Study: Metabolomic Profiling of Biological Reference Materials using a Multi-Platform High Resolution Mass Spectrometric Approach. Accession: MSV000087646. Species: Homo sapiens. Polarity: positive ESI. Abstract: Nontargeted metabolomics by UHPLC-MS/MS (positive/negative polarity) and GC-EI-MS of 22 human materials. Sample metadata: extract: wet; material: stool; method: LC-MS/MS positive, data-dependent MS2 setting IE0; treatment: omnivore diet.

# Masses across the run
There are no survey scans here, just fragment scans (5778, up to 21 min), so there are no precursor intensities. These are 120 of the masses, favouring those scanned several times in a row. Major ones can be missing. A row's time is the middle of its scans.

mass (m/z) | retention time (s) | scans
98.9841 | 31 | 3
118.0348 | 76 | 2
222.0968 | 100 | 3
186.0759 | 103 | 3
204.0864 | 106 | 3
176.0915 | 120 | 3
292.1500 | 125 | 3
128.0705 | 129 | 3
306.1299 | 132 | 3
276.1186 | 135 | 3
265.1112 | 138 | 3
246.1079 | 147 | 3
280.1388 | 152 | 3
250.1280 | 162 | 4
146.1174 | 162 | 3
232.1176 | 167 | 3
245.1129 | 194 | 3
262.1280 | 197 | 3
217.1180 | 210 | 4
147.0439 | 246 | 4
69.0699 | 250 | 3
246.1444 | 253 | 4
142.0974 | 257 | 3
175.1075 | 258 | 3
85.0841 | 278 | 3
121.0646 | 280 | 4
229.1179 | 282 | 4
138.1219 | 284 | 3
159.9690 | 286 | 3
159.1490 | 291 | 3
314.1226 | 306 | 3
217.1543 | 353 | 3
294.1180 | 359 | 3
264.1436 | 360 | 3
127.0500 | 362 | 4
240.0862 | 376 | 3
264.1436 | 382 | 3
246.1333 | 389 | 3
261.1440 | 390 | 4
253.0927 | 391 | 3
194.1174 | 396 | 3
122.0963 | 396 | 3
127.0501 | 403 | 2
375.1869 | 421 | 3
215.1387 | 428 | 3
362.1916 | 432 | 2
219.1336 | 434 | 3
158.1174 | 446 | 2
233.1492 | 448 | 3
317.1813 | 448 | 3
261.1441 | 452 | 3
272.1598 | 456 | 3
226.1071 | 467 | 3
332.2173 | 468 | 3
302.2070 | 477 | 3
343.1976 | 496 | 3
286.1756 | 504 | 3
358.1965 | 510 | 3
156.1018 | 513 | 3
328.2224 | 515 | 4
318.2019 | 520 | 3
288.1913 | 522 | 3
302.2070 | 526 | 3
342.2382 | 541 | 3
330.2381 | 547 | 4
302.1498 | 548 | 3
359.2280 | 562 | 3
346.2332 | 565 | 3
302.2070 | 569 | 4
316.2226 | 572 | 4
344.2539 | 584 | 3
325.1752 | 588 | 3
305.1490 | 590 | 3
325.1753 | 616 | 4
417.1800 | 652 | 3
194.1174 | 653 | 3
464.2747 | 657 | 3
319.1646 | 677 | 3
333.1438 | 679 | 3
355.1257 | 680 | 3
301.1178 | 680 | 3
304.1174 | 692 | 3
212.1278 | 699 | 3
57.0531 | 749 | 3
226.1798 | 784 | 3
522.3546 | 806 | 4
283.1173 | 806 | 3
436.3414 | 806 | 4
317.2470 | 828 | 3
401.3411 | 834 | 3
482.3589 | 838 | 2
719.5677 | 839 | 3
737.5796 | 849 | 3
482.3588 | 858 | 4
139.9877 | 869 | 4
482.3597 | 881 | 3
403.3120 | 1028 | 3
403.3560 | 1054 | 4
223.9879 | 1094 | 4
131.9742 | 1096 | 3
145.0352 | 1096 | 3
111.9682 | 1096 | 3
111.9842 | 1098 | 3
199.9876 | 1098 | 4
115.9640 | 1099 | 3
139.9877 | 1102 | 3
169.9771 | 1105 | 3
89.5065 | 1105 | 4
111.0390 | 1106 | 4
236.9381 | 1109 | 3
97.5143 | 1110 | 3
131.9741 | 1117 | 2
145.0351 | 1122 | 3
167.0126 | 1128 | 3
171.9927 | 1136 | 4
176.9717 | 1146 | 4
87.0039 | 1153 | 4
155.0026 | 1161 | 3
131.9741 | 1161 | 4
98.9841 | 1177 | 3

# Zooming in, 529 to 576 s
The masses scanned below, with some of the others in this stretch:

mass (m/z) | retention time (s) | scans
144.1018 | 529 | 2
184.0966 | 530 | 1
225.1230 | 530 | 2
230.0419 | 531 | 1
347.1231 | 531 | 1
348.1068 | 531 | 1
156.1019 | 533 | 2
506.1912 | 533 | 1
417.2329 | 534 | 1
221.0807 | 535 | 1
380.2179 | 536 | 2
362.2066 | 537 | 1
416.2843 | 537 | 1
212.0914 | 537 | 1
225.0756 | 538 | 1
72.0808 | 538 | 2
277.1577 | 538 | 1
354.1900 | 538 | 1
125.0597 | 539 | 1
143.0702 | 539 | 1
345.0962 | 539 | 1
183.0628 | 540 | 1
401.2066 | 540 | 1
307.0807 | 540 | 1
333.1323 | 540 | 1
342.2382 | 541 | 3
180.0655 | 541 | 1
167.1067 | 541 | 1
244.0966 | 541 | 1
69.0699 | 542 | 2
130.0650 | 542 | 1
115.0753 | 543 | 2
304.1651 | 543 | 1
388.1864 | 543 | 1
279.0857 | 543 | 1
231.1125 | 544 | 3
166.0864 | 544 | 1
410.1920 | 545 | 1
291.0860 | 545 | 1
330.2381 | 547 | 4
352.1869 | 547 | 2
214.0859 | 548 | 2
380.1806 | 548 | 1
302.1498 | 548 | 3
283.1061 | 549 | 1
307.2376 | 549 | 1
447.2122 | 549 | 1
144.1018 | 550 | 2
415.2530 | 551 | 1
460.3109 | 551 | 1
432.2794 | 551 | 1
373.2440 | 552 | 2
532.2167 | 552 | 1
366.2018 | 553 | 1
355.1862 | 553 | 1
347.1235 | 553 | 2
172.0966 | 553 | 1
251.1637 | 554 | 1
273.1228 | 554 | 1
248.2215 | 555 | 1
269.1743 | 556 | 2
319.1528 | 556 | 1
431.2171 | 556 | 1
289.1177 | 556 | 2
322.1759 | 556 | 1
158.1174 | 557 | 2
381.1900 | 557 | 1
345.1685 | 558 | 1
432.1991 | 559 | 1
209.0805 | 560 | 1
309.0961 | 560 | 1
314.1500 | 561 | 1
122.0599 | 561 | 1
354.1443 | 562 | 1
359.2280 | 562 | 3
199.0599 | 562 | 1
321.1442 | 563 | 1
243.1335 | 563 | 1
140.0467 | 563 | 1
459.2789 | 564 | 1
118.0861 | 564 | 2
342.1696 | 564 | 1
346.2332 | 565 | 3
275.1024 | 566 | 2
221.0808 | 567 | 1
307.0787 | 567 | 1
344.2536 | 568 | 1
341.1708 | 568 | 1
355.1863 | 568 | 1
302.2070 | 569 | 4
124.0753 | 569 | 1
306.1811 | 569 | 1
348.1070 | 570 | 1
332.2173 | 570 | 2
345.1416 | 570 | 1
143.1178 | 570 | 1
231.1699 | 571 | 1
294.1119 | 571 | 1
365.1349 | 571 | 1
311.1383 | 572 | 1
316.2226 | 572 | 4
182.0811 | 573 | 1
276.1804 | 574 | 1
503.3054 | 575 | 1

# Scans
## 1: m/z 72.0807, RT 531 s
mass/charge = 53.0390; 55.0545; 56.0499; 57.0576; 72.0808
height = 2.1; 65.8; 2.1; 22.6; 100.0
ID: C4H10N+; most likely C4H9N as [M+H]+. No structure assigned. Estimated probability 0.92.
Ranked candidates: Pyrrolidine, C1CCNC1 as [M+H]+: 0.19; 1-amino-2-methylpropan-2-ol, CC(C)(O)CN as [M+H-H2O]+: 0.05; other: 0.76
Fragment ions: m/z 55.0545 C4H7+ (NH3 lost); m/z 72.0808 C4H10N+ precursor

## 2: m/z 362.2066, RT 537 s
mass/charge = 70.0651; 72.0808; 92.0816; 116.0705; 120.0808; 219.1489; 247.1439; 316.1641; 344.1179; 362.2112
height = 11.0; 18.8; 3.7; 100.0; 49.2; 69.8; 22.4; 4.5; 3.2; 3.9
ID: [M+H]+ of C19H27N3O4; a weak lead is Phe-Val-Pro, CC(C)C(NC(=O)C(N)Cc1ccccc1)C(=O)N1CCCC1C(=O)O or something close to it. Estimated probability 0.51. Likely class: Carboxylic acids and derivatives.
Ranked candidates for C19H27N3O4 [M+H]+: Phe-Val-Pro, CC(C)C(NC(=O)C(N)Cc1ccccc1)C(=O)N1CCCC1C(=O)O: 0.09; Val-Phe-Pro, CC(C)C(N)C(=O)NC(Cc1ccccc1)C(=O)N1CCCC1C(=O)O: 0.07; other: 0.84
Fragment ions: m/z 70.0651 C4H8N+; m/z 72.0808 C4H10N+; m/z 116.0705 C5H10NO2+; m/z 120.0808 C8H10N+; m/z 219.1489 C13H19N2O+; m/z 247.1439 C14H19N2O2+; m/z 362.2112 C19H28N3O4+ precursor

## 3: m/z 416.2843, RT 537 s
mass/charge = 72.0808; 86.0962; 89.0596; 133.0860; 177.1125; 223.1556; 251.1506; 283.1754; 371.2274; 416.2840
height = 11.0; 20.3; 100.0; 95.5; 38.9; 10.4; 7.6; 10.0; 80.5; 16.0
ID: Ion formula probably C18H42NO9+. Estimated probability 0.84. Likely class: Organooxygen compounds.
Fragment ions: m/z 89.0596 C4H9O2+; m/z 133.0860 C6H13O3+; m/z 177.1125 C8H17O4+; m/z 223.1556 C13H21NO2+•; m/z 283.1754 C12H27O7+; m/z 371.2274 C16H35O9+ (C2H7N lost); m/z 416.2840 C18H42NO9+ precursor

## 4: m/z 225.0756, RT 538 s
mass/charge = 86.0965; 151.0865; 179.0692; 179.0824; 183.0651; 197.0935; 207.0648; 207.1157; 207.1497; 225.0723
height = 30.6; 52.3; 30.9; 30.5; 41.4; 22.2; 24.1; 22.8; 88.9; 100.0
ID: Mass differences fit H2O to 207.0648, C2H2O to 183.0651, CH2O2 to 179.0692. Low-mass fragments fit 151.0865 C8H11N2O+.

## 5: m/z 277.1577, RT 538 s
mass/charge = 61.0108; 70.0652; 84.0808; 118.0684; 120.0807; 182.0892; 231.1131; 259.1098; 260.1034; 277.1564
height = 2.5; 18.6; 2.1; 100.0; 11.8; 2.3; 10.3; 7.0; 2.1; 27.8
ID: C12H25N2O3S+; most likely C12H24N2O3S as [M+H]+. No structure assigned. Estimated probability 0.93. Likely class: Carboxylic acids and derivatives.
Ranked candidates for C12H24N2O3S [M+H]+: CCC(C)C(NC(=O)C(CCSC)NC)C(=O)O (in silico): 0.15; CNC(CCSC)C(=O)NC(CC(C)C)C(=O)O (in silico): 0.04; other: 0.81
Fragment ions: m/z 70.0652 C4H8N+; m/z 118.0684 C5H12NS+; m/z 120.0807 C8H10N+; m/z 277.1564 C12H25N2O3S+ precursor

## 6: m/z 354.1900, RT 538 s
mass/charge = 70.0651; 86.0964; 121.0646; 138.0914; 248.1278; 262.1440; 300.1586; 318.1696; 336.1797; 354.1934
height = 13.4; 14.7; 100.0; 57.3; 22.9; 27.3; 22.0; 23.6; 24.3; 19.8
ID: C18H28NO6+; most likely C18H27NO6 as [M+H]+. No structure assigned. Estimated probability 0.89. Likely class: Phenols.
Fragment ions: m/z 70.0651 C4H8N+; m/z 86.0964 C5H12N+; m/z 121.0646 C8H9O+; m/z 138.0914 C8H12NO+; m/z 248.1278 C14H18NO3+; m/z 262.1440 C15H20NO3+ (C3H8O3 lost); m/z 300.1586 C18H22NO3+ (3 H2O lost); m/z 318.1696 C18H24NO4+ (2 H2O lost); m/z 336.1797 C18H26NO5+ (H2O lost); m/z 354.1934 C18H28NO6+ precursor

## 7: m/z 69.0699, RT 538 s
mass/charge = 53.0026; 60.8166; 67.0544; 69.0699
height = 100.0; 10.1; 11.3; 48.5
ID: Ion formula probably C5H9+.

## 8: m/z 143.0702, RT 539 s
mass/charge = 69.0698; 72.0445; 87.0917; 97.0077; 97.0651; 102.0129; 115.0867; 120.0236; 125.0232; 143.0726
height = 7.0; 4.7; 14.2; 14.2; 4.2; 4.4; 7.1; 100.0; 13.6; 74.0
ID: Low-mass fragments fit 69.0698 C5H9+.

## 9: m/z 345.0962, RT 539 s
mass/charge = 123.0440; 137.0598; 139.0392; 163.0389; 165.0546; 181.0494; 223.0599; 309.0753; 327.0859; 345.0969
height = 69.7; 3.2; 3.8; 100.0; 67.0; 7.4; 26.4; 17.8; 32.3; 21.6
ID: Composition C18H17O7+; not identified further. Estimated probability 1.00.
Fragment ions: m/z 123.0440 C7H7O2+; m/z 163.0389 C9H7O3+; m/z 165.0546 C9H9O3+; m/z 181.0494 C9H9O4+; m/z 223.0599 C11H11O5+; m/z 309.0753 C18H13O5+ (2 H2O lost); m/z 327.0859 C18H15O6+ (H2O lost); m/z 345.0969 C18H17O7+ precursor

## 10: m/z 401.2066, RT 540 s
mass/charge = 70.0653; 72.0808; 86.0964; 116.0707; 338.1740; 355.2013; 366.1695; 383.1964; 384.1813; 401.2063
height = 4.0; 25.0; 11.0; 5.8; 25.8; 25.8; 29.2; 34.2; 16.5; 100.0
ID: C22H29N2O5+; most likely C22H28N2O5 as [M+H]+. No structure assigned. Estimated probability 0.85.
Fragment ions: m/z 70.0653 C4H8N+; m/z 72.0808 C4H10N+; m/z 86.0964 C5H12N+; m/z 116.0707 C5H10NO2+; m/z 338.1740 C21H24NO3+ (CH5NO2 lost); m/z 355.2013 C21H27N2O3+ (CH2O2 lost); m/z 366.1695 C22H24NO4+ (H2O + NH3 lost); m/z 383.1964 C22H27N2O4+ (H2O lost); m/z 384.1813 C22H26NO5+ (NH3 lost); m/z 401.2063 C22H29N2O5+ precursor

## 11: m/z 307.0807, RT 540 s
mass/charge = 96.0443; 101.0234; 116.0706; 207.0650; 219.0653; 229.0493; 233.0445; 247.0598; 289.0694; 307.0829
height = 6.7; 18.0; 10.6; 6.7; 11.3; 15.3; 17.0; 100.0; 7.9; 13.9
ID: C15H15O7+; most likely C15H14O7 as [M+H]+. No structure assigned. Estimated probability 0.85.
Ranked candidates for C15H14O7 [M+H]+: COC(=O)C1(C2CCC(=O)O2)CC(=O)c2c(O)cccc2O1: 0.22; COC(=O)C12Oc3cccc(O)c3C(O)=C1C(=O)CCC2O: 0.03; other: 0.75
Fragment ions: m/z 101.0234 C4H5O3+; m/z 207.0650 C11H11O4+; m/z 219.0653 C12H11O4+ (C3H4O3 lost); m/z 229.0493 C13H9O4+ (C2H6O3 lost); m/z 233.0445 C12H9O5+ (C3H6O2 lost); m/z 247.0598 C13H11O5+ (C2H4O2 lost); m/z 307.0829 C15H15O7+ precursor

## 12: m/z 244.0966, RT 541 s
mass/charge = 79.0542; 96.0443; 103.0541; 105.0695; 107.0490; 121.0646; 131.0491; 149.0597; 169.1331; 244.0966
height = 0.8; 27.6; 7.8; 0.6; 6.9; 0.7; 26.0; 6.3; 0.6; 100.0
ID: Composition C14H14NO3+; not identified further. Estimated probability 0.94. Likely class: Phenylpropanoic acids.
Fragment ions: m/z 96.0443 C5H6NO+; m/z 103.0541 C8H7+; m/z 107.0490 C7H7O+; m/z 131.0491 C9H7O+; m/z 149.0597 C9H9O2+ (C5H5NO lost); m/z 244.0966 C14H14NO3+ precursor

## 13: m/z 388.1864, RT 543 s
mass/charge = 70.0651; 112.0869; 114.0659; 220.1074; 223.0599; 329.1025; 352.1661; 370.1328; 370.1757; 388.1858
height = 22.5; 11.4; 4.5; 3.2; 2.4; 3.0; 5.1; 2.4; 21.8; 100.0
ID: Formula only (level 4): C20H25N3O5, [M+H]+.
Fragment ions: m/z 70.0651 C4H8N+; m/z 112.0869 C5H10N3+; m/z 114.0659 C4H8N3O+; m/z 220.1074 C11H14N3O2+; m/z 223.0599 C11H11O5+; m/z 352.1661 C20H22N3O3+ (2 H2O lost); m/z 370.1757 C20H24N3O4+ (H2O lost); m/z 388.1858 C20H26N3O5+ precursor

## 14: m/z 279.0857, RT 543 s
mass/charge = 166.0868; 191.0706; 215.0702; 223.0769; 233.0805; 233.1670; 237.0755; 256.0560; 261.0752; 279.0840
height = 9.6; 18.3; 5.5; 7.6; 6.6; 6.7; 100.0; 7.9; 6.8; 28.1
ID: Composition C14H15O6+; not identified further. Estimated probability 0.98.
Fragment ions: m/z 191.0706 C11H11O3+ (C3H4O3 lost); m/z 215.0702 C13H11O3+ (CH2O2 + H2O lost); m/z 233.0805 C13H13O4+ (CH2O2 lost); m/z 237.0755 C12H13O5+ (C2H2O lost); m/z 261.0752 C14H13O5+ (H2O lost); m/z 279.0840 C14H15O6+ precursor

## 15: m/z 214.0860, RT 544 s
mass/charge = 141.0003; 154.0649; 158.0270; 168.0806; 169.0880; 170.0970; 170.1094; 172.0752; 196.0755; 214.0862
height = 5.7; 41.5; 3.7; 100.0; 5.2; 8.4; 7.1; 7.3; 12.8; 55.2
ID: Composition C13H12NO2+; not identified further. Estimated probability 1.00.
Fragment ions: m/z 154.0649 C11H8N+ (C2H4O2 lost); m/z 168.0806 C12H10N+ (CH2O2 lost); m/z 170.0970 C12H12N+ (CO2 lost); m/z 172.0752 C11H10NO+ (C2H2O lost); m/z 196.0755 C13H10NO+ (H2O lost); m/z 214.0862 C13H12NO2+ precursor

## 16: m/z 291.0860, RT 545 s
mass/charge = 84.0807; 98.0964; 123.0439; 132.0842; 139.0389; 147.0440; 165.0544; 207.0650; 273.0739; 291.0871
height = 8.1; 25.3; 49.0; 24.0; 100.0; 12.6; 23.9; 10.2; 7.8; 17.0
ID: Likely epicatechin, Oc1cc(O)c2c(c1)OC(c1ccc(O)c(O)c1)C(O)C2 (C15H14O6, [M+H]+). Estimated probability 0.80. Likely class: Flavonoids.
Ranked candidates for C15H14O6 [M+H]+: epicatechin, Oc1cc(O)c2c(c1)OC(c1ccc(O)c(O)c1)C(O)C2: 0.80; other: 0.20
Fragment ions: m/z 123.0439 C7H7O2+; m/z 139.0389 C7H7O3+; m/z 147.0440 C9H7O2+; m/z 165.0544 C9H9O3+; m/z 207.0650 C11H11O4+ (C4H4O2 lost); m/z 291.0871 C15H15O6+ precursor

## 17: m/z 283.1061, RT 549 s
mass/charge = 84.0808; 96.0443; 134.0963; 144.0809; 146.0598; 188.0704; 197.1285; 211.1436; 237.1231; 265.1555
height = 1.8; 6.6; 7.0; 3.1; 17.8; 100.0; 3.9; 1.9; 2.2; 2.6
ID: Composition C16H15N2O3+; not identified further. Estimated probability 0.94.
Ranked candidates for C16H15N2O3 [M]+: O=C(O)C(Cc1c[nH]c2ccccc12)[n+]1cccc(O)c1 (in silico): 0.23; other: 0.77
Fragment ions: m/z 96.0443 C5H6NO+; m/z 146.0598 C9H8NO+; m/z 188.0704 C11H10NO2+ (C5H5NO lost)

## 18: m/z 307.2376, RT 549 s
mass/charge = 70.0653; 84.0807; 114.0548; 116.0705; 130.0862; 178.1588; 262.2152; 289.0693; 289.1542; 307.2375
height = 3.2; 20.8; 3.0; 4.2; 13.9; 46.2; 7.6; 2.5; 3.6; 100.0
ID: Composition C18H31N2O2+; not identified further. Estimated probability 0.98.
Fragment ions: m/z 70.0653 C4H8N+; m/z 84.0807 C5H10N+; m/z 114.0548 C5H8NO2+; m/z 116.0705 C5H10NO2+; m/z 130.0862 C6H12NO2+; m/z 178.1588 C12H20N+; m/z 307.2375 C18H31N2O2+ precursor

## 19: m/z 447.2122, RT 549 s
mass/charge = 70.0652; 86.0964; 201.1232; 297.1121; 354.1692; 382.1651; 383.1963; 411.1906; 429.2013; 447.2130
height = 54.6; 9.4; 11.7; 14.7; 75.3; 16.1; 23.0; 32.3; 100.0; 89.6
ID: Composition C23H31N2O7+; not identified further. Estimated probability 0.97.
Fragment ions: m/z 70.0652 C4H8N+; m/z 86.0964 C5H12N+; m/z 201.1232 C9H17N2O3+; m/z 297.1121 C18H17O4+; m/z 354.1692 C21H24NO4+ (C2H7NO3 lost); m/z 382.1651 C22H24NO5+; m/z 383.1963 C22H27N2O4+ (CH2O2 + H2O lost); m/z 411.1906 C23H27N2O5+ (2 H2O lost); m/z 429.2013 C23H29N2O6+ (H2O lost); m/z 447.2130 C23H31N2O7+ precursor

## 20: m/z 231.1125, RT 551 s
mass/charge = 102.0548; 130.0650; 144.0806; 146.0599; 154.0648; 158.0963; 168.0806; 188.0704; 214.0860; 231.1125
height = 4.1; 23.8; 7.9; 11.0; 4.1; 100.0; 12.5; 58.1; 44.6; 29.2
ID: [M+H]+, C13H14N2O2, CC1NC(C(=O)O)Cc2c1[nH]c1ccccc21, Tetrahydroharman-3-carboxylic acid [level 2] Stereochemistry is not determined.
Fragment ions: m/z 102.0548 C4H8NO2+; m/z 130.0650 C9H8N+ indolylmethyl (quinolinium); m/z 144.0806 C10H10N+ (C3H5NO2 lost); m/z 146.0599 C9H8NO+ (C4H7NO lost); m/z 154.0648 C11H8N+ (C2H7NO2 lost); m/z 158.0963 C11H12N+ (C2H3NO2 lost); m/z 168.0806 C12H10N+ (CH5NO2 lost); m/z 188.0704 C11H10NO2+ (C2H5N lost); m/z 214.0860 C13H12NO2+ (NH3 lost); m/z 231.1125 C13H15N2O2+ precursor

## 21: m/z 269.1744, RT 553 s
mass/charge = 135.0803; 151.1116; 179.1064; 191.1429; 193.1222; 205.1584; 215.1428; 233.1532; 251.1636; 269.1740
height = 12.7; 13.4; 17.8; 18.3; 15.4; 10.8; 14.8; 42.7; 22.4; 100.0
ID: C15H25O4+; most likely C15H24O4 as [M+H]+. No structure assigned. Estimated probability 0.88.
Ranked candidates for C15H24O4 [M+H]+: Deoxydihydro-artemisinin, CC1CCC2C(C)C(O)OC3OC4(C)CCC1C32O4: 0.10; CC1CCC2C(C)COC3OC4(C)CCC1C32OO4: 0.03; other: 0.87
Fragment ions: m/z 135.0803 C9H11O+; m/z 151.1116 C10H15O+; m/z 179.1064 C11H15O2+ (C4H10O2 lost); m/z 191.1429 C13H19O+ (C2H6O3 lost); m/z 193.1222 C12H17O2+ (C3H8O2 lost); m/z 205.1584 C14H21O+ (CH2O2 + H2O lost); m/z 215.1428 C15H19O+ (3 H2O lost); m/z 233.1532 C15H21O2+ (2 H2O lost); m/z 251.1636 C15H23O3+ (H2O lost); m/z 269.1740 C15H25O4+ precursor

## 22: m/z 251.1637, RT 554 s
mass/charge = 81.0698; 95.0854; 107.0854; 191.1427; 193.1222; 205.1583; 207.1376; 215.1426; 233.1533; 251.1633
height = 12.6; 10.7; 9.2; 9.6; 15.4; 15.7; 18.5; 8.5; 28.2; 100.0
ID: Comes out with scan 21, and together they fit one molecule, C15H24O4, as [M+H]+ there and [M+H-H2O]+ here. So this ion is probably C15H23O3+.
Fragment ions: m/z 81.0698 C6H9+; m/z 95.0854 C7H11+; m/z 107.0854 C8H11+; m/z 191.1427 C13H19O+ (C2H4O2 lost); m/z 193.1222 C12H17O2+ (C3H6O lost); m/z 205.1583 C14H21O+ (CH2O2 lost); m/z 207.1376 C13H19O2+ (C2H4O lost); m/z 215.1426 C15H19O+ (2 H2O lost); m/z 233.1533 C15H21O2+ (H2O lost); m/z 251.1633 C15H23O3+ precursor

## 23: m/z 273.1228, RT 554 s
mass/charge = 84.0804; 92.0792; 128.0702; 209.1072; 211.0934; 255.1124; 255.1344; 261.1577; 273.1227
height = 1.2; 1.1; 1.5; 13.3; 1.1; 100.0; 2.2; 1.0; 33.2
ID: C15H17N2O3+; most likely C15H16N2O3 as [M+H]+. No structure assigned. Estimated probability 0.78. Likely class: Carboxylic acids and derivatives.
Fragment ions: m/z 209.1072 C14H13N2+ (CH2O2 + H2O lost); m/z 255.1124 C15H15N2O2+ (H2O lost); m/z 273.1227 C15H17N2O3+ precursor

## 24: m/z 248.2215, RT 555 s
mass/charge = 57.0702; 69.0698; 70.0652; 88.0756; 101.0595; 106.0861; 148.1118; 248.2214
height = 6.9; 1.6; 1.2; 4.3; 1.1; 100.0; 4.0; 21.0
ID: Composition C13H30NO3+; not identified further. Estimated probability 0.99. Likely class: Organonitrogen compounds.
Fragment ions: m/z 57.0702 C4H9+; m/z 88.0756 C4H10NO+; m/z 106.0861 C4H12NO2+; m/z 248.2214 C13H30NO3+ precursor

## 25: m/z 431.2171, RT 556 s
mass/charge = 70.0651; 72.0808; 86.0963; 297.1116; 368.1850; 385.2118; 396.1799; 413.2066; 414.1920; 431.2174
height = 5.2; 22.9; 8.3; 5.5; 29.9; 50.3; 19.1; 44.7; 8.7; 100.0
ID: C23H31N2O6+; most likely C23H30N2O6 as [M+H]+. No structure assigned. Estimated probability 0.74.
Fragment ions: m/z 70.0651 C4H8N+; m/z 72.0808 C4H10N+; m/z 86.0963 C5H12N+; m/z 297.1116 C18H17O4+; m/z 368.1850 C22H26NO4+ (CH5NO2 lost); m/z 385.2118 C22H29N2O4+ (CH2O2 lost); m/z 396.1799 C23H26NO5+ (H2O + NH3 lost); m/z 413.2066 C23H29N2O5+ (H2O lost); m/z 414.1920 C23H28NO6+ (NH3 lost); m/z 431.2174 C23H31N2O6+ precursor

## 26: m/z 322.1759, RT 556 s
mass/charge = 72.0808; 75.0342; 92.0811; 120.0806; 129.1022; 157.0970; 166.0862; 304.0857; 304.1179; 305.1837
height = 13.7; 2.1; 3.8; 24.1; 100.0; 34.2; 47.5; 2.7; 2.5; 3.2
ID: C16H24N3O4+; most likely C16H23N3O4 as [M+H]+. No structure assigned. Estimated probability 0.98.
Fragment ions: m/z 72.0808 C4H10N+; m/z 120.0806 C8H10N+; m/z 129.1022 C6H13N2O+; m/z 157.0970 C7H13N2O2+; m/z 166.0862 C9H12NO2+

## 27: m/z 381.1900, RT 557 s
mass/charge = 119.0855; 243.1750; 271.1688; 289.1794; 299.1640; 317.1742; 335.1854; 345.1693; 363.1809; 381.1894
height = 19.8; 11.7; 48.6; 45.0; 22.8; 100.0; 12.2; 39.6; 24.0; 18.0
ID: C20H29O7+; most likely C20H28O7 as [M+H]+. No structure assigned. Estimated probability 0.82.
Fragment ions: m/z 119.0855 C9H11+; m/z 243.1750 C17H23O+; m/z 271.1688 C18H23O2+; m/z 289.1794 C18H25O3+ (C2H4O4 lost); m/z 299.1640 C19H23O3+; m/z 317.1742 C19H25O4+ (CH2O2 + H2O lost); m/z 335.1854 C19H27O5+ (CH2O2 lost); m/z 345.1693 C20H25O5+ (2 H2O lost); m/z 363.1809 C20H27O6+ (H2O lost); m/z 381.1894 C20H29O7+ precursor

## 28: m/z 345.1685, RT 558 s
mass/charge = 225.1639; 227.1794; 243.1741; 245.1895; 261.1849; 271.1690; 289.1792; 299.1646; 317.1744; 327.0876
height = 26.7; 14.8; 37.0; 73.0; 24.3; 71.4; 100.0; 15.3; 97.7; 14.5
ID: Appears at about the same time as scan 27, and together they fit one molecule, C20H28O7, as [M+H]+ there and [M+H-2H2O]+ here. The ion is then C20H25O5+.
Fragment ions: m/z 225.1639 C17H21+; m/z 227.1794 C17H23+; m/z 243.1741 C17H23O+; m/z 245.1895 C17H25O+ (C3O4 lost); m/z 261.1849 C17H25O2+ (C3O3 lost); m/z 271.1690 C18H23O2+ (C2H2O3 lost); m/z 289.1792 C18H25O3+ (C2O2 lost); m/z 299.1646 C19H23O3+ (CH2O2 lost); m/z 317.1744 C19H25O4+ (CO lost)

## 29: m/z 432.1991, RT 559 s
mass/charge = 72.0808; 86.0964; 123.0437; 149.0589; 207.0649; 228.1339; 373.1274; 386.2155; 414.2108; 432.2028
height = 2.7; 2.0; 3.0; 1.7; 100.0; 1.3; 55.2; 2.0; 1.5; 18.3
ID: Ion formula probably C23H30NO7+. Estimated probability 0.51.
Fragment ions: m/z 207.0649 C11H11O4+; m/z 373.1274 C20H21O7+ (C3H9N lost); m/z 432.2028 C23H30NO7+ precursor

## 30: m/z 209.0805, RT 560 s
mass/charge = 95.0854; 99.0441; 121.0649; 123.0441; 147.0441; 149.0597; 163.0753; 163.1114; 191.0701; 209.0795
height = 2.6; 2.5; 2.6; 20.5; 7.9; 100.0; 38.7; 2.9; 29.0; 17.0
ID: Composition C11H13O4+; not identified further. Estimated probability 1.00.
Fragment ions: m/z 123.0441 C7H7O2+ (C4H6O2 lost); m/z 147.0441 C9H7O2+ (C2H6O2 lost); m/z 149.0597 C9H9O2+ (C2H4O2 lost); m/z 163.0753 C10H11O2+ (CH2O2 lost); m/z 191.0701 C11H11O3+ (H2O lost); m/z 209.0795 C11H13O4+ precursor

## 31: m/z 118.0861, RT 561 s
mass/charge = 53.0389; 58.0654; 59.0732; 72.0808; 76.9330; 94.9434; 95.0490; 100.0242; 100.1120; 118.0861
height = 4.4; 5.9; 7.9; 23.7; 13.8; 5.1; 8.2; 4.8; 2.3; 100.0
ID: Composition C5H12NO2+; not identified further. Estimated probability 1.00. Likely class: Carboxylic acids and derivatives.
Fragment ions: m/z 53.0389 C4H5+; m/z 58.0654 C3H8N+ (C2H4O2 lost); m/z 72.0808 C4H10N+ (CH2O2 lost); m/z 118.0861 C5H12NO2+ precursor

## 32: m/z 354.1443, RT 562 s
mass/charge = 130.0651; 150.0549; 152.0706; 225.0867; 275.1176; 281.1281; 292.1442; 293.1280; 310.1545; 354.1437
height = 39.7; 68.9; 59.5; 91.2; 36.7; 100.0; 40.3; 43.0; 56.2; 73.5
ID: C19H20N3O4+; most likely C19H19N3O4 as [M+H]+. No structure assigned. Estimated probability 0.85.
Ranked candidates for C19H19N3O4 [M+H]+: Cc1ncc(CO)c(C2NC(C(=O)O)Cc3c2[nH]c2ccccc32)c1O: 0.46; Cc1ncc(CO)c(C=NC(Cc2c[nH]c3ccccc23)C(=O)O)c1O: 0.09; O=C(O)C1=CC(=CC=NC(Cc2c[nH]c3ccccc23)C(=O)O)CCN1: 0.03; other: 0.42
Fragment ions: m/z 130.0651 C9H8N+; m/z 150.0549 C8H8NO2+; m/z 152.0706 C8H10NO2+; m/z 225.0867 C10H13N2O4+; m/z 275.1176 C18H15N2O+ (CH5NO3 lost); m/z 281.1281 C17H17N2O2+ (C2H3NO2 lost); m/z 292.1442 C18H18N3O+ (CH2O3 lost); m/z 293.1280 C18H17N2O2+ (CH3NO2 lost); m/z 310.1545 C18H20N3O2+ (CO2 lost); m/z 354.1437 C19H20N3O4+ precursor

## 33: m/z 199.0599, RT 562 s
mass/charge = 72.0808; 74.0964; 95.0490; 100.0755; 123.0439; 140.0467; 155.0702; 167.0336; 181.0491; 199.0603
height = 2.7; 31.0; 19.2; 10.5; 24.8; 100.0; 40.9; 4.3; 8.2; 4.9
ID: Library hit: Syringic acid; C9H10O5; [M+H]+; COc1cc(C(=O)O)cc(OC)c1O.
Fragment ions: m/z 95.0490 C6H7O+; m/z 123.0439 C7H7O2+ (C2H4O3 lost); m/z 140.0467 C7H8O3+•; m/z 155.0702 C8H11O3+ (CO2 lost); m/z 167.0336 C8H7O4+ (CH4O lost); m/z 181.0491 C9H9O4+ (H2O lost); m/z 199.0603 C9H11O5+ precursor

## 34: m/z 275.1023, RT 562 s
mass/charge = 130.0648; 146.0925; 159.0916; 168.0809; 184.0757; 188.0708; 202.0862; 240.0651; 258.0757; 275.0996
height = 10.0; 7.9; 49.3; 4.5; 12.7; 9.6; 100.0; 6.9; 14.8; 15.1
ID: C14H15N2O4+; most likely C14H14N2O4 as [M+H]+. No structure assigned. Estimated probability 0.97.
Ranked candidates for C14H14N2O4 [M+H]+: CC1(C(=O)O)NC(C(=O)O)Cc2c1[nH]c1ccccc21: 0.31; O=C(O)CC1NC(C(=O)O)Cc2c1[nH]c1ccccc21 (in silico): 0.09; 3-(1H-indol-3-yl)-2-(2-oxopropanoylamino)propanoic acid, CC(=O)C(=O)NC(Cc1c[nH]c2ccccc12)C(=O)O (in silico): 0.03; other: 0.57
Fragment ions: m/z 130.0648 C9H8N+; m/z 159.0916 C10H11N2+; m/z 168.0809 C12H10N+; m/z 184.0757 C12H10NO+ (C2H5NO3 lost); m/z 188.0708 C11H10NO2+ (C3H5NO2 lost); m/z 202.0862 C12H12NO2+ (C2H3NO2 lost); m/z 240.0651 C14H10NO3+ (H2O + NH3 lost); m/z 258.0757 C14H12NO4+ (NH3 lost); m/z 275.0996 C14H15N2O4+ precursor

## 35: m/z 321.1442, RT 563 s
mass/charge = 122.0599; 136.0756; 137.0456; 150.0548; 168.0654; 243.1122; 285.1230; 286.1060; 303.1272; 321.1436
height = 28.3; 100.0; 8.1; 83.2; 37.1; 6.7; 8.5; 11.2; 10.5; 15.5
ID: Ion formula probably C16H21N2O5+. Estimated probability 0.56.
Ranked candidates for C16H20N2O5 [M+H]+: CC1=C(O)C(=CO)C(CO)=CN1Cc1cnc(C)c(O)c1CO: 0.07; Cc1ncc(Cc2nc(C)c(O)c(CO)c2CO)c(CO)c1O: 0.04; Cc1ncc(CO)c(Cc2nc(C)c(O)c(CO)c2CO)c1O: 0.04; CC1=C(O)C(=CO)C(CO)=CN1Cc1c(CO)cnc(C)c1O: 0.03; other: 0.82
Fragment ions: m/z 122.0599 C7H8NO+; m/z 136.0756 C8H10NO+; m/z 150.0548 C8H8NO2+; m/z 168.0654 C8H10NO3+; m/z 243.1122 C14H15N2O2+ (C2H6O3 lost); m/z 285.1230 C16H17N2O3+ (2 H2O lost); m/z 321.1436 C16H21N2O5+ precursor

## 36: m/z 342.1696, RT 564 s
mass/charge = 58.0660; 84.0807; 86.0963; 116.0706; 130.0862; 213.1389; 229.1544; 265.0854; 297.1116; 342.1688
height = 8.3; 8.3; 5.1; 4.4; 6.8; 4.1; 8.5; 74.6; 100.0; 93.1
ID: Composition C20H24NO4+; not identified further. Estimated probability 1.00.
Fragment ions: m/z 58.0660 C3H8N+; m/z 84.0807 C5H10N+; m/z 86.0963 C5H12N+; m/z 116.0706 C5H10NO2+; m/z 130.0862 C6H12NO2+; m/z 265.0854 C17H13O3+; m/z 297.1116 C18H17O4+ (C2H7N lost); m/z 342.1688 C20H24NO4+ precursor

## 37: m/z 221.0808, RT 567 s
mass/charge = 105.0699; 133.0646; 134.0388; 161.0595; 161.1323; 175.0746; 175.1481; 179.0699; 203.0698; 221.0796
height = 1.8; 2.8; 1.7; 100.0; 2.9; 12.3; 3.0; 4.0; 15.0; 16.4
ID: C12H13O4+; most likely C12H12O4 as [M+H]+. No structure assigned. Estimated probability 0.75.
Ranked candidates for C12H12O4 [M+H]+: 2-(6-methoxy-3-oxo-1,2-dihydroinden-1-yl)acetic acid, COc1ccc2c(c1)C(CC(=O)O)CC2=O: 0.07; 3-acetyl-6-methoxy-3,4-dihydroisochromen-1-one, COc1ccc2c(c1)CC(C(C)=O)OC2=O: 0.04; other: 0.89
Fragment ions: m/z 161.0595 C10H9O2+ (C2H4O2 lost); m/z 175.0746 C11H11O2+ (CH2O2 lost); m/z 203.0698 C12H11O3+ (H2O lost); m/z 221.0796 C12H13O4+ precursor

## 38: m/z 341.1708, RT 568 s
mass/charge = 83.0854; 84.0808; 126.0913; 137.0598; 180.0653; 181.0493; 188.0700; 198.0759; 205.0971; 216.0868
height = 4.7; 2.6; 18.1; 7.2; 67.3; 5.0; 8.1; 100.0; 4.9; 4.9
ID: Composition C16H25N2O6+; not identified further. Estimated probability 0.99.
Fragment ions: m/z 83.0854 C6H11+; m/z 126.0913 C7H12NO+; m/z 137.0598 C8H9O2+; m/z 180.0653 C9H10NO3+; m/z 181.0493 C9H9O4+; m/z 198.0759 C9H12NO4+; m/z 205.0971 C11H13N2O2+; m/z 216.0868 C9H14NO5+

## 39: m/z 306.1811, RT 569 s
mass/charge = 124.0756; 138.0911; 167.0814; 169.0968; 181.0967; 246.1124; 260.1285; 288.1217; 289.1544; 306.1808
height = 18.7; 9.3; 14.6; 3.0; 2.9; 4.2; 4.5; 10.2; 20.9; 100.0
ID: Composition C16H24N3O3+; not identified further. Estimated probability 0.98.
Fragment ions: m/z 124.0756 C7H10NO+; m/z 138.0911 C8H12NO+; m/z 167.0814 C8H11N2O2+; m/z 169.0968 C8H13N2O2+; m/z 181.0967 C9H13N2O2+; m/z 246.1124 C14H16NO3+ (C2H8N2 lost); m/z 260.1285 C15H18NO3+ (CH6N2 lost); m/z 289.1544 C16H21N2O3+ (NH3 lost); m/z 306.1808 C16H24N3O3+ precursor

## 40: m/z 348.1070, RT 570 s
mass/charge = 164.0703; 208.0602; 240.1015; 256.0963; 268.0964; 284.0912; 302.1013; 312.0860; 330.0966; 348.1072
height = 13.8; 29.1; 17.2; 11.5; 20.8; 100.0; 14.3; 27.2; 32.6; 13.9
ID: Composition C17H18NO7+; not identified further. Estimated probability 1.00.
Fragment ions: m/z 164.0703 C9H10NO2+; m/z 208.0602 C10H10NO4+; m/z 240.1015 C15H14NO2+; m/z 256.0963 C15H14NO3+ (C2H4O4 lost); m/z 268.0964 C16H14NO3+ (CH4O4 lost); m/z 284.0912 C16H14NO4+ (CH2O2 + H2O lost); m/z 302.1013 C16H16NO5+ (CH2O2 lost); m/z 312.0860 C17H14NO5+ (2 H2O lost); m/z 330.0966 C17H16NO6+ (H2O lost); m/z 348.1072 C17H18NO7+ precursor

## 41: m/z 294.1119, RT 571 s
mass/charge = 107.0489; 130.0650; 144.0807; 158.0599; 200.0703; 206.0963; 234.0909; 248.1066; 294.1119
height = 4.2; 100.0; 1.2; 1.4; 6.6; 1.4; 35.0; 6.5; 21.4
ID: Composition C18H16NO3+; not identified further. Estimated probability 0.99.
Fragment ions: m/z 107.0489 C7H7O+; m/z 130.0650 C9H8N+; m/z 200.0703 C12H10NO2+ (C6H6O lost); m/z 234.0909 C16H12NO+ (C2H4O2 lost); m/z 248.1066 C17H14NO+ (CH2O2 lost); m/z 294.1119 C18H16NO3+ precursor

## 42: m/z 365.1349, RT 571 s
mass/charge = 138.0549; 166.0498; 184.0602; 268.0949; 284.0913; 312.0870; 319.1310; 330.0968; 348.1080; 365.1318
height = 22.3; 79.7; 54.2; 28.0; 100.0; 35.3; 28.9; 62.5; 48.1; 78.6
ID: Mass differences fit NH3 to 348.1080. Low-mass fragments fit 138.0549 C7H8NO2+. Candidate ion formulas, none certain: C17H21N2O7+ 0.48.

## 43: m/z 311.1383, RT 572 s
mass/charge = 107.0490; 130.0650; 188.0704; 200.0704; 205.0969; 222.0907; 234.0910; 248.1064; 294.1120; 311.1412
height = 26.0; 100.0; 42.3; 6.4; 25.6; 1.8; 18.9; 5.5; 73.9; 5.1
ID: [M+H]+ of C18H18N2O3; a weak lead is O=C(O)C(Cc1c[nH]c2ccccc12)NCc1ccc(O)cc1 or something close to it. Estimated probability 0.52.
Ranked candidates for C18H18N2O3 [M+H]+: O=C(O)C(Cc1c[nH]c2ccccc12)NCc1ccc(O)cc1: 0.31; other: 0.69
Fragment ions: m/z 107.0490 C7H7O+; m/z 130.0650 C9H8N+; m/z 188.0704 C11H10NO2+; m/z 200.0704 C12H10NO2+; m/z 205.0969 C11H13N2O2+; m/z 234.0910 C16H12NO+ (C2H7NO2 lost); m/z 248.1064 C17H14NO+ (CH5NO2 lost); m/z 294.1120 C18H16NO3+ (NH3 lost); m/z 311.1412 C18H19N2O3+ precursor

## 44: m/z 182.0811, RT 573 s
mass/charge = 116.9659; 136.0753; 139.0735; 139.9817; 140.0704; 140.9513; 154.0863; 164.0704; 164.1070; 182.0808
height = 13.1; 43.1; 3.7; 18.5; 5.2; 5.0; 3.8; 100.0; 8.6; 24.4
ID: C9H12NO3+; most likely C9H11NO3 as [M+H]+. No structure assigned. Estimated probability 0.84.
Ranked candidates for C9H11NO3 [M+H]+: Tyrosine, NC(Cc1ccc(O)cc1)C(=O)O: 0.13; other: 0.87
Fragment ions: m/z 136.0753 C8H10NO+ (CH2O2 lost); m/z 140.0704 C7H10NO2+ (C2H2O lost); m/z 164.0704 C9H10NO2+ (H2O lost); m/z 182.0808 C9H12NO3+ precursor

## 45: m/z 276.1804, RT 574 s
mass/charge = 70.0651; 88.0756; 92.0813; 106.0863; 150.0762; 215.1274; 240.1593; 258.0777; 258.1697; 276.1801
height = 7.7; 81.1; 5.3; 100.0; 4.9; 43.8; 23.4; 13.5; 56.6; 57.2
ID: C13H26NO5+; most likely C13H25NO5 as [M+H]+. No structure assigned. Estimated probability 0.98.
Ranked candidates for C13H25NO5 [M+H]+: O=C(O)CCCCCCCC(=O)OCCNCCO (in silico): 0.19; O=C(O)CCCCCCCC(=O)N(CCO)CCO (in silico): 0.05; other: 0.76
Fragment ions: m/z 70.0651 C4H8N+; m/z 88.0756 C4H10NO+; m/z 106.0863 C4H12NO2+; m/z 150.0762 C5H12NO4+; m/z 215.1274 C11H19O4+ (C2H7NO lost); m/z 240.1593 C13H22NO3+ (2 H2O lost); m/z 258.1697 C13H24NO4+ (H2O lost); m/z 276.1801 C13H26NO5+ precursor

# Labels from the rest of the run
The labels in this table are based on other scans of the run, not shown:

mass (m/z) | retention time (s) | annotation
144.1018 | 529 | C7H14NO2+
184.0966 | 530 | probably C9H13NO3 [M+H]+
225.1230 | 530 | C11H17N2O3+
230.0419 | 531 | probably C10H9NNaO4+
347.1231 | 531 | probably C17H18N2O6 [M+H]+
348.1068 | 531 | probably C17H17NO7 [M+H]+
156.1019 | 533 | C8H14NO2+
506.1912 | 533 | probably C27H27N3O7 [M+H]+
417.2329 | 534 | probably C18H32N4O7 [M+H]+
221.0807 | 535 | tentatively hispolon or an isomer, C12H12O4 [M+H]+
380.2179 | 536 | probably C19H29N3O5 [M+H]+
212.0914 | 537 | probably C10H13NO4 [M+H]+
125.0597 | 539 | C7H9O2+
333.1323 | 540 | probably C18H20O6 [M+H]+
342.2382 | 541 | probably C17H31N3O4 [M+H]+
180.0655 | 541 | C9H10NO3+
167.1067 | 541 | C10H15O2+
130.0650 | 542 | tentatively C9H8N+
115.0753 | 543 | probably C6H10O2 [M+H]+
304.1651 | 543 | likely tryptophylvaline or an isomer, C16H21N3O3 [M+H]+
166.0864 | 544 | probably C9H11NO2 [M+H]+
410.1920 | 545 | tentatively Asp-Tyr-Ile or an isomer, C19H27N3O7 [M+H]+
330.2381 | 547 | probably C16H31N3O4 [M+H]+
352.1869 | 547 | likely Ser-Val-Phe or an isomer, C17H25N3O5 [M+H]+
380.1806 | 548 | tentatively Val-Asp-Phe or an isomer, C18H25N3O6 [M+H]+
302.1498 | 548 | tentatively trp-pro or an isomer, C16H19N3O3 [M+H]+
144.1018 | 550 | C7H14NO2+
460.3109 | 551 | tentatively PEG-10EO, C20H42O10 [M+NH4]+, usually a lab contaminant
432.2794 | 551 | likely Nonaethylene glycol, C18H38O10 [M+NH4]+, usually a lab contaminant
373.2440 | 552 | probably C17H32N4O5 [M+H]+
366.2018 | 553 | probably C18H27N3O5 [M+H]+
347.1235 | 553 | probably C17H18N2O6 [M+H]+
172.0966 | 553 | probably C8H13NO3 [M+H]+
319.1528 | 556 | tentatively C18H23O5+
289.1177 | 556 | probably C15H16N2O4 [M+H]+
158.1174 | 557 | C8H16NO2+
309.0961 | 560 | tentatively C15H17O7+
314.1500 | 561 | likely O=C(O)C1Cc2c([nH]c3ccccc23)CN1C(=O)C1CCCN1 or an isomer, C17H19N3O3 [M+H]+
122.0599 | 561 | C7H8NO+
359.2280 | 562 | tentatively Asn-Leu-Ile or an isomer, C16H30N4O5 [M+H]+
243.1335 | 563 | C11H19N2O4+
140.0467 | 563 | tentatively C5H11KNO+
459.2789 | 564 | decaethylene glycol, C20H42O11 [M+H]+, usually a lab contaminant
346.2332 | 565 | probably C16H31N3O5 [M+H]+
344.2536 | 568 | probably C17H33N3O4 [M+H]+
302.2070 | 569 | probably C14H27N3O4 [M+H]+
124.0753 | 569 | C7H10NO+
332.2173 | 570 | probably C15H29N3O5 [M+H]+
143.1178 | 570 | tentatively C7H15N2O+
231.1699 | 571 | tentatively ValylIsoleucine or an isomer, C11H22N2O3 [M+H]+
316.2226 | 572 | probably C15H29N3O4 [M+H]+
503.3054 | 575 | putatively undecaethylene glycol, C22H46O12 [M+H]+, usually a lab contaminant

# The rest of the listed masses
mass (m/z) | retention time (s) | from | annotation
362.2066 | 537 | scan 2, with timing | tentatively Phe-Val-Pro or an isomer, C19H27N3O4 [M+H]+, though it may just be [M+H-H2O]+ of the molecule that gives 380.2179 (C19H29N3O5)
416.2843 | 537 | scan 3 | tentatively C18H42NO9+, in a PEG-type series, so probably a contaminant
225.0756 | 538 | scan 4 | unknown
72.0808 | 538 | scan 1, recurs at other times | probably C4H9N [M+H]+ (perhaps background, or a peak's tail)
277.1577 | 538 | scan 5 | probably C12H24N2O3S [M+H]+
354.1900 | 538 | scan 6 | probably C18H27NO6 [M+H]+
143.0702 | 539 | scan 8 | unknown
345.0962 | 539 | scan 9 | C18H17O7+
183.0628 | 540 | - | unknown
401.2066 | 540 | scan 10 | probably C22H28N2O5 [M+H]+
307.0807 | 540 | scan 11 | probably C15H14O7 [M+H]+
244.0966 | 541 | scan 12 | C14H14NO3+
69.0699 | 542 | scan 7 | tentatively C5H9+
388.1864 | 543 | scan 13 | probably C20H25N3O5 [M+H]+
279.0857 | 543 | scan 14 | C14H15O6+
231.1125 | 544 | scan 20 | putatively Tetrahydroharman-3-carboxylic acid, C13H14N2O2 [M+H]+
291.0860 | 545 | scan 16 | likely epicatechin, C15H14O6 [M+H]+
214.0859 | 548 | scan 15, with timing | probably [M+H-NH3]+ of the molecule that gives 231.1125 (putatively Tetrahydroharman-3-carboxylic acid)
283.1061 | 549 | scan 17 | C16H15N2O3+
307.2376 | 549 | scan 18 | C18H31N2O2+
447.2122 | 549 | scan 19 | C23H31N2O7+
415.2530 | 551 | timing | probably [M+H]+ of the molecule that gives 432.2794 (likely Nonaethylene glycol), usually a lab contaminant
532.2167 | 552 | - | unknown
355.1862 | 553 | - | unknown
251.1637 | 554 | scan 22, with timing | probably [M+H-H2O]+ of the molecule that gives 269.1743 (C15H24O4)
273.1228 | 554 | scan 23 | probably C15H16N2O3 [M+H]+
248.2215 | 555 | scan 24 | C13H30NO3+
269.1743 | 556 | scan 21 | probably C15H24O4 [M+H]+
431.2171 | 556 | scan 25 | probably C23H30N2O6 [M+H]+
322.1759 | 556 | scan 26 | probably C16H23N3O4 [M+H]+
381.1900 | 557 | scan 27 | probably C20H28O7 [M+H]+
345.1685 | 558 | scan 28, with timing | probably [M+H-2H2O]+ of the molecule that gives 381.1900 (C20H28O7)
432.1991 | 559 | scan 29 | tentatively C23H30NO7+
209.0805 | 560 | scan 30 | C11H13O4+
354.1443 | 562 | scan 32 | probably C19H19N3O4 [M+H]+
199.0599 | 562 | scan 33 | putatively Syringic acid, C9H10O5 [M+H]+
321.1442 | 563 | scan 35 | tentatively C16H21N2O5+
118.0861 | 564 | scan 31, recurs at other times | C5H12NO2+ (perhaps background, or a peak's tail)
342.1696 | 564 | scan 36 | C20H24NO4+
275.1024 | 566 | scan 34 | probably C14H14N2O4 [M+H]+
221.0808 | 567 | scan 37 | probably C12H12O4 [M+H]+
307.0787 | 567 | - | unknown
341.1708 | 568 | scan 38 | C16H25N2O6+
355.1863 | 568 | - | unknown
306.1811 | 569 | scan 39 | C16H24N3O3+
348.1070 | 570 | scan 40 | C17H18NO7+
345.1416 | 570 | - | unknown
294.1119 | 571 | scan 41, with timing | probably [M+H-NH3]+ of the molecule that gives 311.1383 (tentatively O=C(O)C(Cc1c[nH]c2ccccc12)NCc1ccc(O)cc1 or an isomer)
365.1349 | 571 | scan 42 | unknown
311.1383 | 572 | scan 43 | tentatively O=C(O)C(Cc1c[nH]c2ccccc12)NCc1ccc(O)cc1 or an isomer, C18H18N2O3 [M+H]+
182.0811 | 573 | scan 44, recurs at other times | probably C9H11NO3 [M+H]+ (perhaps background, or a peak's tail)
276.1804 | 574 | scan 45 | probably C13H25NO5 [M+H]+

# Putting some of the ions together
- At 544 s, 2 masses probably come from one molecule, putatively Tetrahydroharman-3-carboxylic acid (C13H14N2O2): 231.1125 [M+H]+ and 214.0859 [M+H-NH3]+.
- At 551 s, 2 masses probably come from one molecule, likely Nonaethylene glycol (C18H38O10), usually a lab contaminant: 432.2794 [M+NH4]+ and 415.2530 [M+H]+.
- At 556 s, 2 masses probably come from one molecule, C15H24O4: 269.1743 [M+H]+ and 251.1637 [M+H-H2O]+.
- At 557 s, 2 masses probably come from one molecule, C20H28O7: 381.1900 [M+H]+ and 345.1685 [M+H-2H2O]+.
- At 572 s, 2 masses probably come from one molecule, tentatively O=C(O)C(Cc1c[nH]c2ccccc12)NCc1ccc(O)cc1 or an isomer (C18H18N2O3): 311.1383 [M+H]+ and 294.1119 [M+H-NH3]+.